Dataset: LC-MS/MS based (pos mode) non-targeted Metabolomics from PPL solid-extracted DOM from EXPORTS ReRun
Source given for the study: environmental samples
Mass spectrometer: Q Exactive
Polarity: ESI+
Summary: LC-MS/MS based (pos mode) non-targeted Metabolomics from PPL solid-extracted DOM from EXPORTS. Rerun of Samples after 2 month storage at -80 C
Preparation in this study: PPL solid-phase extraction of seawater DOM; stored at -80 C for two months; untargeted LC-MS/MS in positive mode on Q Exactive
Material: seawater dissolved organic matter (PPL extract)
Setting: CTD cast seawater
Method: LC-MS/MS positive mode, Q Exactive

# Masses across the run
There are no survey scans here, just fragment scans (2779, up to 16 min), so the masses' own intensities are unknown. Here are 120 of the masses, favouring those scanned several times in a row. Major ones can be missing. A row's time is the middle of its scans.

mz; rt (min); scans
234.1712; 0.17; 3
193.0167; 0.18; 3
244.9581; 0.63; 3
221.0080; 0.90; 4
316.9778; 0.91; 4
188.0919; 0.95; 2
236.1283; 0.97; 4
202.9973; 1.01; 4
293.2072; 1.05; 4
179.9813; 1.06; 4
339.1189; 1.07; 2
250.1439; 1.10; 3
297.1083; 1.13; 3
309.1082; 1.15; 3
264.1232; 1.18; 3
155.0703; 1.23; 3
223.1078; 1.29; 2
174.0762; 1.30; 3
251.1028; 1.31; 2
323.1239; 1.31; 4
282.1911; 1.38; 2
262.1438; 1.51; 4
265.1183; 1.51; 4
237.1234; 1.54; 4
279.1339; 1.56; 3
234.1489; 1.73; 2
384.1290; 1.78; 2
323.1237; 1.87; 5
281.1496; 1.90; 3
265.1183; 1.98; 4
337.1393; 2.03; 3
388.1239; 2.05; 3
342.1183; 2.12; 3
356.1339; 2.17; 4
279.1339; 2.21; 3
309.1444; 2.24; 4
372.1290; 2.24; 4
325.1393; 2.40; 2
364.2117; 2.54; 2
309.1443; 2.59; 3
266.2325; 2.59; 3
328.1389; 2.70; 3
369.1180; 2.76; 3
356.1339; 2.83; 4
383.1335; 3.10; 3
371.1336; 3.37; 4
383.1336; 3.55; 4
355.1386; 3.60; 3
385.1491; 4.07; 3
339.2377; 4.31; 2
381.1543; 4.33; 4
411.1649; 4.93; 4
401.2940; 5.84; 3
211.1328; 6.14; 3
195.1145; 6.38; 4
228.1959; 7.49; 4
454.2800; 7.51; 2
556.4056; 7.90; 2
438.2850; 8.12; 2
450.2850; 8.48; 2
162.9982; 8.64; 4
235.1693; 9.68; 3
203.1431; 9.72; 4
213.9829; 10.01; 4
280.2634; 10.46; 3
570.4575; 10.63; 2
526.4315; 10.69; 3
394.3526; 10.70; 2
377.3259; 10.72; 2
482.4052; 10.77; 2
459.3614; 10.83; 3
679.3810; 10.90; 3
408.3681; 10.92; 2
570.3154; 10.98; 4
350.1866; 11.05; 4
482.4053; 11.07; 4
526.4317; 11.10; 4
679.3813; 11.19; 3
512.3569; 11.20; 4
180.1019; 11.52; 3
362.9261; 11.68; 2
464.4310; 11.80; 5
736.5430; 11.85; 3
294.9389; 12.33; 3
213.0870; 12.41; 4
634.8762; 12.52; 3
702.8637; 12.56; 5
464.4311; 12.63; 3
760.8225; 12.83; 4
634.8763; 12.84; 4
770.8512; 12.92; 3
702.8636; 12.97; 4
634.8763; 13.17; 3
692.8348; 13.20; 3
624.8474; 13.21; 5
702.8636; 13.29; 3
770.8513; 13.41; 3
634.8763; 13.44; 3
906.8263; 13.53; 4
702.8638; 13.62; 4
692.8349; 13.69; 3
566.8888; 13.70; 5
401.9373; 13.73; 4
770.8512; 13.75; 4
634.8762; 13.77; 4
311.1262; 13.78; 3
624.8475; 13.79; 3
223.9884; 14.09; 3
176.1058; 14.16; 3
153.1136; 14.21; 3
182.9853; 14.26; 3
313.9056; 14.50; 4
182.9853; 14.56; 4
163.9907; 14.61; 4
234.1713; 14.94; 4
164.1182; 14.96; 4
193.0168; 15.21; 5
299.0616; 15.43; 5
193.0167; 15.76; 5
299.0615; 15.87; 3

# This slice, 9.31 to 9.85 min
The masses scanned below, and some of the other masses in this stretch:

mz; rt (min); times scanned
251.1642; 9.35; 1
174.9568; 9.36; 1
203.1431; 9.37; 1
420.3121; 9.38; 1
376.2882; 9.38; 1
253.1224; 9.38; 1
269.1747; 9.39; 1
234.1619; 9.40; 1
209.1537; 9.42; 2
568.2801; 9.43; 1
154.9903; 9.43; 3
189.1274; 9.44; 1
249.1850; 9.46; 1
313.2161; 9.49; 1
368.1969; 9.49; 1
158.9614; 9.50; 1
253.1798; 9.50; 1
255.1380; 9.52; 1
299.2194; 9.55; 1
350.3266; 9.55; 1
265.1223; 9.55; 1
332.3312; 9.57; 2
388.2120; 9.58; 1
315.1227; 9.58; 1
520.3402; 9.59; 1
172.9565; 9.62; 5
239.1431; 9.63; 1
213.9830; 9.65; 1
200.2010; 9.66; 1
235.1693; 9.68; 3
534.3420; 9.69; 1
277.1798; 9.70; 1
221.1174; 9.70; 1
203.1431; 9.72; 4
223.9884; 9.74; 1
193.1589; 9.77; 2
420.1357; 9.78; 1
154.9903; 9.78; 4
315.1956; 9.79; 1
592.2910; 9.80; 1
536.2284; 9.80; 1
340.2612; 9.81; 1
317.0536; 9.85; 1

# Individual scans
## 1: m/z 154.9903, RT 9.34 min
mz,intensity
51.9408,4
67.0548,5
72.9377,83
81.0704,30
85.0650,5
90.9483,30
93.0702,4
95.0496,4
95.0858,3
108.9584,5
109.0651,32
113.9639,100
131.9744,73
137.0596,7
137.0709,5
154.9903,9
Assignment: Likely iron adduct ion: FeC4H7N2O+. Estimated probability 0.93.

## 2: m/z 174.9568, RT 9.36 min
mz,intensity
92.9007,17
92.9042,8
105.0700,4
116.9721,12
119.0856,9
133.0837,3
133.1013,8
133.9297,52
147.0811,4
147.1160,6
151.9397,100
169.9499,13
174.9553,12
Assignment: Reads as inorganic or metal-containing ion. Estimated probability 0.80.

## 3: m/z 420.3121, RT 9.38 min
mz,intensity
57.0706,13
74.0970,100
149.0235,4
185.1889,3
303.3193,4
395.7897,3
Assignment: Composition C25H42NO4+; not identified further. Estimated probability 0.98.
Assigned peaks: 57.0706: C4H9+; 74.0970: C4H12N+

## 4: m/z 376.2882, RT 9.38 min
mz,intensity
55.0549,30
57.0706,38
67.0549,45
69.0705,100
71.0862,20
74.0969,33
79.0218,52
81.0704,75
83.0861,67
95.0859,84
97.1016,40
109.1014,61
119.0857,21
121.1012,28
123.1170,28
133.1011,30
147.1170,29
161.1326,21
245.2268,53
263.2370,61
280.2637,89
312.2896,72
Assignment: Fragments with one fitting formula: 161.1326 C12H17+, 147.1170 C11H15+, 133.1011 C10H13+, 123.1170 C9H15+, 121.1012 C9H13+, 119.0857 C9H11+, 109.1014 C8H13+, 97.1016 C7H13+, 95.0859 C7H11+, 83.0861 C6H11+, 81.0704 C6H9+, 74.0969 C4H12N+, 67.0549 C5H7+. Formula: undetermined. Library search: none.

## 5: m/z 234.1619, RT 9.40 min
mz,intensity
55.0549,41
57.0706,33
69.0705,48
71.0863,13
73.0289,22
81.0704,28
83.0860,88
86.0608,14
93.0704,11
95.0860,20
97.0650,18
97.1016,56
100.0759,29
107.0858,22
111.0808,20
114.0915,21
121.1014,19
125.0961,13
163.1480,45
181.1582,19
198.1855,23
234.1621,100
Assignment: Tentative composition C12H25ClNO+. Estimated probability 0.54.
Assigned peaks: 55.0549: C4H7+; 57.0706: C4H9+; 69.0705: C5H9+; 71.0863: C5H11+; 81.0704: C6H9+; 83.0860: C6H11+; 86.0608: C4H8NO+; 93.0704: C7H9+; 95.0860: C7H11+; 97.0650: C6H9O+; 97.1016: C7H13+; 100.0759: C5H10NO+; 107.0858: C8H11+; 111.0808: C7H11O+; 114.0915: C6H12NO+; 121.1014: C9H13+; 125.0961: C8H13O+; 198.1855: C12H24NO+ loss of HCl; 234.1621: C12H25ClNO+ (precursor)
Possible structures for C12H24ClNO [M+H]+ (probability): 12-chlorododecanamide, NC(=O)CCCCCCCCCCCCl: 0.37; something else: 0.63

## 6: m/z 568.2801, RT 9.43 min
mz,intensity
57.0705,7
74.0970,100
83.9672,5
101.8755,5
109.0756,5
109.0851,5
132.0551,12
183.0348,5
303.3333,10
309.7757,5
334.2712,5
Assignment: Fragments with one fitting formula: 74.0970 C4H12N+, 57.0705 C4H9+. Formula: undetermined. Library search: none.

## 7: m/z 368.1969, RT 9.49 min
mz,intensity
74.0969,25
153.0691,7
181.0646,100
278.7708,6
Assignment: Composition C21H26N3O3+; not identified further. Estimated probability 0.96.
Assigned peaks: 74.0969: C4H12N+; 181.0646: C13H9O+

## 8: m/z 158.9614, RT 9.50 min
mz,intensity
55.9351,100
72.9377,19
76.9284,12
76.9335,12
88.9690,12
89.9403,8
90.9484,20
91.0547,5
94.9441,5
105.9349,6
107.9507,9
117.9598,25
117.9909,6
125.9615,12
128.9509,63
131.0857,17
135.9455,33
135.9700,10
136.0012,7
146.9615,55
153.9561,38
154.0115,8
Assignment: Reads as salt cluster ion. Estimated probability 0.80.

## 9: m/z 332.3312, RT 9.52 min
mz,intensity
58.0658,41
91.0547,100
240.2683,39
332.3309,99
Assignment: [M]+ of C23H42N; probably Benzyl-dimethyl-tetradecylammonium, CCCCCCCCCCCCCC[N+](C)(C)Cc1ccccc1 or a near isomer. Estimated probability 0.81. Class: Benzene and substituted derivatives.
Assigned peaks: 58.0658: C3H8N+; 91.0547: C7H7+; 240.2683: C16H34N+ loss of C7H8; 332.3309: C23H42N+ (precursor)

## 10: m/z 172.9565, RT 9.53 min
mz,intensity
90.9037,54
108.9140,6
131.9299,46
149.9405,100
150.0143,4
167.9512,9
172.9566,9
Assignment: Reads as inorganic or metal-containing ion. Estimated probability 0.80.

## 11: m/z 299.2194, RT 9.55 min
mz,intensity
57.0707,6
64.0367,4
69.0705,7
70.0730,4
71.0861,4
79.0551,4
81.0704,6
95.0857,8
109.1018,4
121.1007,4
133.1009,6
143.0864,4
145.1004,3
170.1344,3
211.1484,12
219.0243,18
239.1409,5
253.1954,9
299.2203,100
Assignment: Composition C15H32NaO4+; not identified further. This ion alone may not settle the call.

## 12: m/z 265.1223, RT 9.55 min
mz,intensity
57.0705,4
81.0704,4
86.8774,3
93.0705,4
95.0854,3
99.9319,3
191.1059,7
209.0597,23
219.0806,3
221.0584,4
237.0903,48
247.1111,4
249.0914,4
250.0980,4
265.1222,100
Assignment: C18H17O2+; most likely C18H16O2 as [M+H]+. No structure assigned.

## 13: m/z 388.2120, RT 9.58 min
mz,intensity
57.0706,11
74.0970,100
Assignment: Tentative composition C22H30NO5+. Estimated probability 0.78.
Assigned peaks: 57.0706: C4H9+; 74.0970: C4H12N+

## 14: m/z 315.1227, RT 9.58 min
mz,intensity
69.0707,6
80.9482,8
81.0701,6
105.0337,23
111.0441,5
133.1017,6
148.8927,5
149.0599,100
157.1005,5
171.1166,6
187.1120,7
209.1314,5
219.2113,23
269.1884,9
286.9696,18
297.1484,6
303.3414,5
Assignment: Tentatively Diethylene glycol dibenzoate, O=C(OCCOCCOC(=O)c1ccccc1)c1ccccc1 (C18H18O5, [M+H]+). Estimated probability 0.61.
Assigned peaks: 69.0707: C5H9+; 81.0701: C6H9+; 105.0337: C7H5O+; 111.0441: C6H7O2+; 133.1017: C10H13+; 149.0599: C9H9O2+; 171.1166: C13H15+; 187.1120: C13H15O+
Possible structures for C18H18O5 [M+H]+ (probability): Diethylene glycol dibenzoate, O=C(OCCOCCOC(=O)c1ccccc1)c1ccccc1: 0.61; something else: 0.39

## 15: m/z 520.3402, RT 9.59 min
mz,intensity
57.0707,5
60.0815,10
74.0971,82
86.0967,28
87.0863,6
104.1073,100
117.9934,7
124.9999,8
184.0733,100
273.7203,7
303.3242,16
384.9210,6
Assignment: lysophosphatidylcholine; LPC 18:2; C26H50NO7P; [M+H]+.
Assigned peaks: 57.0707: C4H9+; 60.0815: C3H10N+; 74.0971: C4H12N+; 86.0967: C5H12N+; 104.1073: C5H14NO+; 124.9999: C2H6O4P+; 184.0733: C5H15NO4P+

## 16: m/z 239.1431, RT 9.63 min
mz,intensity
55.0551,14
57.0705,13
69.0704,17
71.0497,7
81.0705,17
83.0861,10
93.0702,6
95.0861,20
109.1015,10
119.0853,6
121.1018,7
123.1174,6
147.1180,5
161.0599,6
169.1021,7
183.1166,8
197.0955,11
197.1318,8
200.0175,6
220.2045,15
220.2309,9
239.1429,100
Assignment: Composition C17H19O+; not identified further. Estimated probability 0.98.
Assigned peaks: 55.0551: C4H7+; 57.0705: C4H9+; 69.0704: C5H9+; 71.0497: C4H7O+; 81.0705: C6H9+; 83.0861: C6H11+; 93.0702: C7H9+; 95.0861: C7H11+; 109.1015: C8H13+; 119.0853: C9H11+; 121.1018: C9H13+; 123.1174: C9H15+; 147.1180: C11H15+ loss of C6H4O; 169.1021: C13H13+ loss of C4H6O; 183.1166: C14H15+ loss of C3H4O; 197.0955: C14H13O+ loss of C3H6; 239.1429: C17H19O+ (precursor)

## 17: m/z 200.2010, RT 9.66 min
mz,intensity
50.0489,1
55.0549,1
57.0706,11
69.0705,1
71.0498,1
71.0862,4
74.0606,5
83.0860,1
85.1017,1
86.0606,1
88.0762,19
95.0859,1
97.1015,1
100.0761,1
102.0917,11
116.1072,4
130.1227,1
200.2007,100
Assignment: [M+H]+ of C12H25NO; probably Dodecanamide, CCCCCCCCCCCC(N)=O or a near isomer. Estimated probability 0.76.
Assigned peaks: 55.0549: C4H7+; 57.0706: C4H9+; 69.0705: C5H9+; 71.0498: C4H7O+; 71.0862: C5H11+; 74.0606: C3H8NO+; 83.0860: C6H11+; 85.1017: C6H13+; 88.0762: C4H10NO+; 100.0761: C5H10NO+; 102.0917: C5H12NO+ loss of C7H14; 116.1072: C6H14NO+ loss of C6H12; 130.1227: C7H16NO+ loss of C5H10; 200.2007: C12H26NO+ (precursor)

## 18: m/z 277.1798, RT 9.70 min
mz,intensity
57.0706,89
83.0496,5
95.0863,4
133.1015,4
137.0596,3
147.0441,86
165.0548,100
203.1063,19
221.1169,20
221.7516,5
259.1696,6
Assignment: Likely 3,5-Di-tert-butyl-4-hydroxycinnamic acid, (E)-, CC(C)(C)c1cc(C=CC(=O)O)cc(C(C)(C)C)c1O (C17H24O3, [M+H]+). Estimated probability 0.70. Class: Cinnamic acids and derivatives.
Assigned peaks: 57.0706: C4H9+; 83.0496: C5H7O+; 147.0441: C9H7O2+ coumaroyl acylium; 165.0548: C9H9O3+; 203.1063: C13H15O2+ loss of C4H10O; 221.1169: C13H17O3+ loss of C4H8; 259.1696: C17H23O2+ loss of H2O
Possible structures for C17H24O3 [M+H]+ (probability): 3,5-Di-tert-butyl-4-hydroxycinnamic acid, (E)-, CC(C)(C)c1cc(C=CC(=O)O)cc(C(C)(C)C)c1O: 0.70; 6,8-ditert-butyl-2-hydroxy-2,3-dihydrochromen-4-one, CC(C)(C)c1cc2c(c(C(C)(C)C)c1)OC(O)CC2=O: 0.04; something else: 0.26

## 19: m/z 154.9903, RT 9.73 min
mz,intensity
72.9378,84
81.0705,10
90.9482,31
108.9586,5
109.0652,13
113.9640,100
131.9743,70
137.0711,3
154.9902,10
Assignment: Reads as inorganic or metal-containing ion. Estimated probability 0.80.

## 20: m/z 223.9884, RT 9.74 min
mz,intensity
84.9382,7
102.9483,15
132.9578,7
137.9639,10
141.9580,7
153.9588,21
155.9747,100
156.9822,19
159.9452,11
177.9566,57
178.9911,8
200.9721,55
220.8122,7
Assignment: Reads as inorganic or metal-containing ion. Estimated probability 0.80.

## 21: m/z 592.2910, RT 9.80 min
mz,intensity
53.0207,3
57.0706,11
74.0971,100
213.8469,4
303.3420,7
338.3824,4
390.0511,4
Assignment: Fragments with one fitting formula: 74.0971 C4H12N+. Ranked ion formulas (unconfirmed): C34H42NO8+ 0.12. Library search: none.

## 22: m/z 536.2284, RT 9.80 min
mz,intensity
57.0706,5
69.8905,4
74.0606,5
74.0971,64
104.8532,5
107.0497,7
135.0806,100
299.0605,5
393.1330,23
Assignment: Ranked ion formulas (unconfirmed): C30H34NO8+ 0.71. Under C30H34NO8+: fragment formulas: 393.1330 C23H21O6+, 135.0806 C9H11O+, 107.0497 C7H7O+, 74.0971 C4H12N+, 74.0606 C3H8NO+, 57.0706 C4H9+. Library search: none.

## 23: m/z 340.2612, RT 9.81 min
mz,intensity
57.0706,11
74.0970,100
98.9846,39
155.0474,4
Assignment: Fragments with one fitting formula: 74.0970 C4H12N+. Ranked ion formulas (unconfirmed): C21H35NNaO+ 0.08. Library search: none.

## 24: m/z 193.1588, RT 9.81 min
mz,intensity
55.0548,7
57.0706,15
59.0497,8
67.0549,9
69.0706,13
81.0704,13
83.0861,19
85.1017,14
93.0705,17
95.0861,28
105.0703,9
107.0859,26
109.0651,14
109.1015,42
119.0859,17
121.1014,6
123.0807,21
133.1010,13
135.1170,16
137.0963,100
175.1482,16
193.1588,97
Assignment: Level 3: related to the [M+H-H2O]+ ion of 2,4,7,9-Tetramethyl-5-decyne-4,7-diol, CC(C)CC(C)(O)C#CC(C)(O)CC(C)C, with -CH4 (-16.0313 Da). Ion formula C13H21O+. The scaffold is a hypothesis.
Assigned peaks: 55.0548: C4H7+; 57.0706: C4H9+; 59.0497: C3H7O+; 67.0549: C5H7+; 69.0706: C5H9+; 81.0704: C6H9+; 83.0861: C6H11+; 85.1017: C6H13+; 93.0705: C7H9+; 95.0861: C7H11+ loss of C6H10O; 105.0703: C8H9+ loss of C5H12O; 107.0859: C8H11+ loss of C5H10O; 109.0651: C7H9O+ loss of C6H12; 109.1015: C8H13+ loss of C5H8O; 119.0859: C9H11+ loss of C4H10O; 121.1014: C9H13+ loss of C4H8O; 123.0807: C8H11O+ loss of C5H10; 133.1010: C10H13+ loss of C3H8O; 135.1170: C10H15+ loss of C3H6O; 137.0963: C9H13O+ loss of C4H8; 175.1482: C13H19+ loss of H2O; 193.1588: C13H21O+ (precursor)

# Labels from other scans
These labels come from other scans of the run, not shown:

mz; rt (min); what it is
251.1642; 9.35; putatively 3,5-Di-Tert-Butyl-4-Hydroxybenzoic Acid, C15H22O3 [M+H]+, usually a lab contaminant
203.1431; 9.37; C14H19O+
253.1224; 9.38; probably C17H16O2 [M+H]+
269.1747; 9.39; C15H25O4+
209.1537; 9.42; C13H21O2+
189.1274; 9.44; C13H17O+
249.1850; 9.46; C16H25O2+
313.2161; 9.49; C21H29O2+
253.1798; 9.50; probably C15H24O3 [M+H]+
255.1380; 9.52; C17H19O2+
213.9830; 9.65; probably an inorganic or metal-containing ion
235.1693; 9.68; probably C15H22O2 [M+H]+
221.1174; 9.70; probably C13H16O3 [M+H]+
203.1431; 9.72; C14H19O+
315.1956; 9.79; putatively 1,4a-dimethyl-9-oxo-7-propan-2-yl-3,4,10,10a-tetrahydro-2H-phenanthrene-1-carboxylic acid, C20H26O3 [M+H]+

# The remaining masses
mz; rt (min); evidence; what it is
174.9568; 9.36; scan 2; probably an inorganic or metal-containing ion
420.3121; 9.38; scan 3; C25H42NO4+
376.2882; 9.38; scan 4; unknown
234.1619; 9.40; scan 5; tentatively C12H25ClNO+
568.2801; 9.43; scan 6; unknown
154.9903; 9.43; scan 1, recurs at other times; probably an iron adduct ion (perhaps background, or a peak's tail)
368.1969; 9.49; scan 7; C21H26N3O3+
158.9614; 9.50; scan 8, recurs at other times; probably a salt cluster ion (perhaps background, or a peak's tail)
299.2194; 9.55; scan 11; probably C15H32NaO4+
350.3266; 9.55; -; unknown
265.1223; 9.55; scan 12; probably C18H16O2 [M+H]+
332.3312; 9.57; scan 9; likely Benzyl-dimethyl-tetradecylammonium or an isomer, C23H42N [M]+, usually a lab contaminant
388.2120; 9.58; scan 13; tentatively C22H30NO5+
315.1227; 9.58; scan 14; tentatively Diethylene glycol dibenzoate, C18H18O5 [M+H]+, usually a lab contaminant
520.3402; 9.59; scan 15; LPC 18:2, C26H50NO7P [M+H]+
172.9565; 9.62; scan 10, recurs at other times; probably an inorganic or metal-containing ion (perhaps background, or a peak's tail)
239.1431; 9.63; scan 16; C17H19O+
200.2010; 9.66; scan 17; likely Dodecanamide or an isomer, C12H25NO [M+H]+, usually a lab contaminant
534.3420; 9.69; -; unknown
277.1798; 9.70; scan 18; likely 3,5-Di-tert-butyl-4-hydroxycinnamic acid, (E)-, C17H24O3 [M+H]+, usually a lab contaminant
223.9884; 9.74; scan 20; probably an inorganic or metal-containing ion
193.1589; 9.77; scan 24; C13H21O+
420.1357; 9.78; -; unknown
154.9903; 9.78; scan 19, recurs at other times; probably an inorganic or metal-containing ion (perhaps background, or a peak's tail)
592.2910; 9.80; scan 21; unknown
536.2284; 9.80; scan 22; unknown
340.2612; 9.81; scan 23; unknown
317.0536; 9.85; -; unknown